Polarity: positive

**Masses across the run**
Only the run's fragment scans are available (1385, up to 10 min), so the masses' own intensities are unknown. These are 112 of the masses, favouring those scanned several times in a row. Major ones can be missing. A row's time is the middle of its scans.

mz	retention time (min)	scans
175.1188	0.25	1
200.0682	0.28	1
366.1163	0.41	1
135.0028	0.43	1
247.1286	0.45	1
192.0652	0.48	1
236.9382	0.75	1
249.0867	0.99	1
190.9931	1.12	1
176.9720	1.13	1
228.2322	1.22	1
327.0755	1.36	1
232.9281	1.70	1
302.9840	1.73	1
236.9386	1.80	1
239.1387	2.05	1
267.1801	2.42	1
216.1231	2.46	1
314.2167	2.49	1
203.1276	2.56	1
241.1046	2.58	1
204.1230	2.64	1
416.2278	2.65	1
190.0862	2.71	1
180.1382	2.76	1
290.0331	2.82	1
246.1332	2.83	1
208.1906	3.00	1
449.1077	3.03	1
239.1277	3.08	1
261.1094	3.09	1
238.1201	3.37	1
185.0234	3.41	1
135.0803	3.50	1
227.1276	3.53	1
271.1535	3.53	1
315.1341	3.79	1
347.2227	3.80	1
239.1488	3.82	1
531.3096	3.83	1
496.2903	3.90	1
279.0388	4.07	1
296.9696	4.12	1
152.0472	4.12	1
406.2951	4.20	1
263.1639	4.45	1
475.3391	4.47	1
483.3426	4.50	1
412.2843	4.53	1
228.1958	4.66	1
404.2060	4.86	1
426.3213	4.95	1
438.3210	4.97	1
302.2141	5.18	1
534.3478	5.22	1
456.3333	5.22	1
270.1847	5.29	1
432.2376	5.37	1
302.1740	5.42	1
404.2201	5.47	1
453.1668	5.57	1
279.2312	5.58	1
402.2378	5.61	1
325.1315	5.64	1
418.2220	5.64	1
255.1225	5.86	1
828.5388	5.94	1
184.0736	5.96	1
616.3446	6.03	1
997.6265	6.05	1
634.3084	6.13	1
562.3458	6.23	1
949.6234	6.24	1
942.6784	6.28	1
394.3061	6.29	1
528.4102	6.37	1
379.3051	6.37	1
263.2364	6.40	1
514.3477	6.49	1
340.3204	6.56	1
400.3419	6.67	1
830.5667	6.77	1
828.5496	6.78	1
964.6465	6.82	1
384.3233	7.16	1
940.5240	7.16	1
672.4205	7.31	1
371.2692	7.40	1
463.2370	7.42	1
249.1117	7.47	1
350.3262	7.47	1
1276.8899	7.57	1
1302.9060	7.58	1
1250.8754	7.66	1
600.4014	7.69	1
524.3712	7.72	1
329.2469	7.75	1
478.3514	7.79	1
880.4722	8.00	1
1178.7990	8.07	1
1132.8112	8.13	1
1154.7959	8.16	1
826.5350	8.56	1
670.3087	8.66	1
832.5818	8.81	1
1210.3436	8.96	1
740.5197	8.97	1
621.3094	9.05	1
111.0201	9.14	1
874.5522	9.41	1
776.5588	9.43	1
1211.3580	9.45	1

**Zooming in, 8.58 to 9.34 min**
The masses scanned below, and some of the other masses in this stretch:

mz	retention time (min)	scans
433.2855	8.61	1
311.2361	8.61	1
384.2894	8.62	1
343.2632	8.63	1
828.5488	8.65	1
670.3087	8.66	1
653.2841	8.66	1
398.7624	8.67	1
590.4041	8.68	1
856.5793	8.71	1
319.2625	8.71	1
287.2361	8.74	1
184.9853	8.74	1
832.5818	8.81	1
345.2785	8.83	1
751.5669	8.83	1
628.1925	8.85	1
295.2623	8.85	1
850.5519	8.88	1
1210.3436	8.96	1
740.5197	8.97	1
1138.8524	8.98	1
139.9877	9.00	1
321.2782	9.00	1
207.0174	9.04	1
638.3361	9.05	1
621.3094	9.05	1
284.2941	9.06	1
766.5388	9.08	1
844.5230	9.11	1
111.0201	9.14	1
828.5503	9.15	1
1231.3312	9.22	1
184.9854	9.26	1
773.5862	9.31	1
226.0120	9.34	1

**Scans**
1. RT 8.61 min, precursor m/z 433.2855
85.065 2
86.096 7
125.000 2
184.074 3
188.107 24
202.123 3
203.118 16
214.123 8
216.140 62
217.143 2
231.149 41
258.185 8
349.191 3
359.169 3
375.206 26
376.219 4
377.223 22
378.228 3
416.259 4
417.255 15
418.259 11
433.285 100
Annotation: The ion is C28H37N2O2+. (p = 0.99). Class: Quinolines and derivatives.
Fragment ions:
86.096 C5H12N+
188.107 C12H14NO+
202.123 C13H16NO+
203.118 C12H15N2O+
214.123 C14H16NO+
231.149 C14H19N2O+
258.185 C17H24NO+ (C11H13NO lost)
349.191 C22H25N2O2+ (C6H12 lost)
375.206 C24H27N2O2+ (C4H10 lost)
377.223 C24H29N2O2+ (C4H8 lost)
416.259 C28H34NO2+ (NH3 lost)
417.255 C27H33N2O2+ (CH4 lost)
433.285 C28H37N2O2+ precursor

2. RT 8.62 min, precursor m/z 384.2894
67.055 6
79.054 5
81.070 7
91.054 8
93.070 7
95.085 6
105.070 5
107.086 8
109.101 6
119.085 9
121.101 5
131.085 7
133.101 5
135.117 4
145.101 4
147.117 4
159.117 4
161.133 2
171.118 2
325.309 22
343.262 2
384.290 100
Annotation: Tentative composition C25H38NO2+. (p = 0.53).
Fragment ions:
67.055 C5H7+
79.054 C6H7+
81.070 C6H9+
91.054 C7H7+
93.070 C7H9+
95.085 C7H11+
105.070 C8H9+
107.086 C8H11+
109.101 C8H13+
119.085 C9H11+
121.101 C9H13+
131.085 C10H11+
133.101 C10H13+
135.117 C10H15+
145.101 C11H13+
147.117 C11H15+
159.117 C12H15+
161.133 C12H17+
171.118 C13H15+
343.262 C23H35O2+ (C2H3N lost)
384.290 C25H38NO2+ precursor

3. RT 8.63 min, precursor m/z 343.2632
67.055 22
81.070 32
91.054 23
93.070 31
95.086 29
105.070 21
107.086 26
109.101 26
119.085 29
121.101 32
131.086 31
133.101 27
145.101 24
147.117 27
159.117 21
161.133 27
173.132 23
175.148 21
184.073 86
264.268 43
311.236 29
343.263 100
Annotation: Neutral losses: CH4O to 311.236. Small ions: 173.132 C13H17+, 161.133 C12H17+, 159.117 C12H15+, 147.117 C11H15+, 145.101 C11H13+, 133.101 C10H13+, 131.086 C10H11+, 121.101 C9H13+, 119.085 C9H11+, 109.101 C8H13+, 107.086 C8H11+, 105.070 C8H9+, 95.086 C7H11+, 93.070 C7H9+, 91.054 C7H7+, 81.070 C6H9+, 67.055 C5H7+. Often a marker: 91.054 (benzyl or tropylium); isomers are possible. Formula: undetermined. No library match.

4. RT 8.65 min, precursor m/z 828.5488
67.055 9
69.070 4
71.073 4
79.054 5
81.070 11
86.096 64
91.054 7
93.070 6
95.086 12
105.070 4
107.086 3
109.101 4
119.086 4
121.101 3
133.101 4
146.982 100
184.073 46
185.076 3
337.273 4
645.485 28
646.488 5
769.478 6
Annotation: Ion C46H80NNaO8P+, likely [M+Na]+ of C46H80NO8P; structure open. (p = 0.84). Class: Glycerophospholipids.
Fragment ions:
67.055 C5H7+
79.054 C6H7+
81.070 C6H9+
86.096 C5H12N+
91.054 C7H7+
93.070 C7H9+
95.086 C7H11+
105.070 C8H9+
146.982 C2H5NaO4P+
769.478 C43H71NaO8P+ (C3H9N lost)

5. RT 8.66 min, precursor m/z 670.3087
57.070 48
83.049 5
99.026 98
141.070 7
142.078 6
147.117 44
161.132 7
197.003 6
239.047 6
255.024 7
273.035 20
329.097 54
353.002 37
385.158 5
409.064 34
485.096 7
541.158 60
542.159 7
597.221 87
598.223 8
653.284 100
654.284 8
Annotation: Neutral losses: NH3 to 653.284. Small ions: 161.132 C12H17+, 147.117 C11H15+, 141.070 C11H9+, 57.070 C4H9+. Formula: undetermined. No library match.

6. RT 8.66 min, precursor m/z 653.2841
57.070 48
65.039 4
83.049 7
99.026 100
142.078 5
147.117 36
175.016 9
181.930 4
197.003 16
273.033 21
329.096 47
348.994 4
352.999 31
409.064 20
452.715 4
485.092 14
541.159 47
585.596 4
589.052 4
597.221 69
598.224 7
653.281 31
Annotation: Neutral losses: C4H8 to 597.221. Small ions: 147.117 C11H15+, 83.049 C5H7O+, 57.070 C4H9+. Formula: undetermined. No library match.

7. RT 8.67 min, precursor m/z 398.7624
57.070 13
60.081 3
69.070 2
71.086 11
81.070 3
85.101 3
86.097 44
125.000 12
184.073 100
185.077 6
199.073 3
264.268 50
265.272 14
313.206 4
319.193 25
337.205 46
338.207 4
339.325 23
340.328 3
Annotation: Small ions: 86.097 C5H12N+, 71.086 C5H11+, 57.070 C4H9+. Formula: undetermined. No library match.

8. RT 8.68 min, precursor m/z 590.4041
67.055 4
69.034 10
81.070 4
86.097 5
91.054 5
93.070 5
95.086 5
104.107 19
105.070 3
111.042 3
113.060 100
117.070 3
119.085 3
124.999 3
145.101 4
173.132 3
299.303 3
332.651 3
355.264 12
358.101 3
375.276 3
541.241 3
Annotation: Tentative composition C34H56NO7+. (p = 0.54).
Fragment ions:
67.055 C5H7+
69.034 C4H5O+
81.070 C6H9+
86.097 C5H12N+
91.054 C7H7+
93.070 C7H9+
95.086 C7H11+
104.107 C5H14NO+
113.060 C6H9O2+
355.264 C24H35O2+

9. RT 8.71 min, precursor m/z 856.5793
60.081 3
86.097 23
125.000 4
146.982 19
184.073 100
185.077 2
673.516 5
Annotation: Tentative composition C48H84NNaO8P+. (p = 0.52). Class: Glycerophospholipids.
Fragment ions:
86.097 C5H12N+
146.982 C2H5NaO4P+

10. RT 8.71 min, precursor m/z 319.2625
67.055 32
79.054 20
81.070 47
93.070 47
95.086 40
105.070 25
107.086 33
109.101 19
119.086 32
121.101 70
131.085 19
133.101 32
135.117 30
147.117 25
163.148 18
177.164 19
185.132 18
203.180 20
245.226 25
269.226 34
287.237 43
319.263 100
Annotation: A weak lead: FA 20:3;O methyl ester, C21H36O3, [M+H-H2O]+. (p = 0.74).
Fragment ions:
67.055 C5H7+
79.054 C6H7+
81.070 C6H9+
93.070 C7H9+
95.086 C7H11+
105.070 C8H9+
107.086 C8H11+
109.101 C8H13+
119.086 C9H11+
121.101 C9H13+ (C12H22O2 lost)
131.085 C10H11+ (C11H24O2 lost)
133.101 C10H13+ (C11H22O2 lost)
135.117 C10H15+ (C11H20O2 lost)
147.117 C11H15+ (C10H20O2 lost)
163.148 C12H19+ (C9H16O2 lost)
177.164 C13H21+ (C8H14O2 lost)
203.180 C15H23+ (C6H12O2 lost)
245.226 C18H29+ (C3H6O2 lost)
269.226 C20H29+
287.237 C20H31O+ (CH4O lost)
319.263 C21H35O2+ precursor

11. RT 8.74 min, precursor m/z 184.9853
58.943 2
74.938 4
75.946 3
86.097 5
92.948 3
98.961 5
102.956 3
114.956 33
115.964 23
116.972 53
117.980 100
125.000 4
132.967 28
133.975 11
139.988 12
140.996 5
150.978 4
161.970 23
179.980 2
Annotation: Likely inorganic or metal-containing ion. (p = 0.80)

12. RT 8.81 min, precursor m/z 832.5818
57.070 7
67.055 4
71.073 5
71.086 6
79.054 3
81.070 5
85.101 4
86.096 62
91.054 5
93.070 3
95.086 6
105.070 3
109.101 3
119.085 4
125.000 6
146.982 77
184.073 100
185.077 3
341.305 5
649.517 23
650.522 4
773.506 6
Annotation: Tentative composition C46H84NNaO8P+. (p = 0.81).
Fragment ions:
57.070 C4H9+
67.055 C5H7+
71.086 C5H11+
81.070 C6H9+
85.101 C6H13+
86.096 C5H12N+
91.054 C7H7+
95.086 C7H11+
146.982 C2H5NaO4P+
341.305 C21H41O3+
773.506 C43H75NaO8P+ (C3H9N lost)

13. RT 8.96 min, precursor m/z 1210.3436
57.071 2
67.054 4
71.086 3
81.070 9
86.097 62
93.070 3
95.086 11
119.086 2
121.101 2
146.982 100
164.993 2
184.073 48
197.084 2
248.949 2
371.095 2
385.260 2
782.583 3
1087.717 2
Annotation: Small ions: 95.086 C7H11+, 86.097 C5H12N+, 81.070 C6H9+. Formula: undetermined. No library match.

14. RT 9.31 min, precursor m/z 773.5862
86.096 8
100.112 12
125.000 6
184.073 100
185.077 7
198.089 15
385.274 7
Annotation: Small ions: 100.112 C6H14N+, 86.096 C5H12N+. Formula: undetermined. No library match.

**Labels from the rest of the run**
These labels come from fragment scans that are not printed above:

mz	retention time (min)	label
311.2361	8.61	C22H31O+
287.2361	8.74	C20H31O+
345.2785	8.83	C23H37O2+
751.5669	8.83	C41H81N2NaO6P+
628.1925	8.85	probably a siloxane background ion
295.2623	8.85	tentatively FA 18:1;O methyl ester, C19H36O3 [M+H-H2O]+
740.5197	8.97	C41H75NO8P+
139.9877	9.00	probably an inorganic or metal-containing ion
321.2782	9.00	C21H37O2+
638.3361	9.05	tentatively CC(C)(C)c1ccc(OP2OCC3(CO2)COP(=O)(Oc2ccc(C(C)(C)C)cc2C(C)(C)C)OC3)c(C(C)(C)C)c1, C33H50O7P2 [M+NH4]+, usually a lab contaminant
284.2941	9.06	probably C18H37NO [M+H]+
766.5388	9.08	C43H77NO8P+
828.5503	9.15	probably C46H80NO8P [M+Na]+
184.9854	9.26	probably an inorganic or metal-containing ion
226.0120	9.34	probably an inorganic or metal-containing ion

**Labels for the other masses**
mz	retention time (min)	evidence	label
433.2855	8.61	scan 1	C28H37N2O2+
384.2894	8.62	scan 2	tentatively C25H38NO2+
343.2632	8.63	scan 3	unlabelled
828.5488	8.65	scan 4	probably C46H80NO8P [M+Na]+
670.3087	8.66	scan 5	unlabelled
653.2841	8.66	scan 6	unlabelled
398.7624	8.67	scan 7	unlabelled
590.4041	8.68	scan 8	tentatively C34H56NO7+
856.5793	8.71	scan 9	tentatively C48H84NNaO8P+
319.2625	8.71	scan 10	tentatively FA 20:3;O methyl ester, C21H36O3 [M+H-H2O]+
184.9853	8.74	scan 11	probably an inorganic or metal-containing ion
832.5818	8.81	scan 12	tentatively C46H84NNaO8P+
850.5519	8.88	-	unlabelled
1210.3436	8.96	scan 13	unlabelled
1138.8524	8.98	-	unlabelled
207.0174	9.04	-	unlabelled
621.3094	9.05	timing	probably [M+H]+ of the molecule that gives 638.3361 (C33H50O7P2), usually a lab contaminant
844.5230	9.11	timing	probably [M+K]+ of the molecule that gives 828.5503 (C46H80NO8P)
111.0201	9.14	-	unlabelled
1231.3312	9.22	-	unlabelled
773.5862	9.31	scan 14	unlabelled

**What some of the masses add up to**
- At 9.05 min, 2 masses probably come from one molecule, tentatively CC(C)(C)c1ccc(OP2OCC3(CO2)COP(=O)(Oc2ccc(C(C)(C)C)cc2C(C)(C)C)OC3)c(C(C)(C)C)c1 (C33H50O7P2), usually a lab contaminant: 638.3361 [M+NH4]+ and 621.3094 [M+H]+.
- At 9.15 min, 2 masses probably come from one molecule, C46H80NO8P: 828.5503 [M+Na]+ and 844.5230 [M+K]+.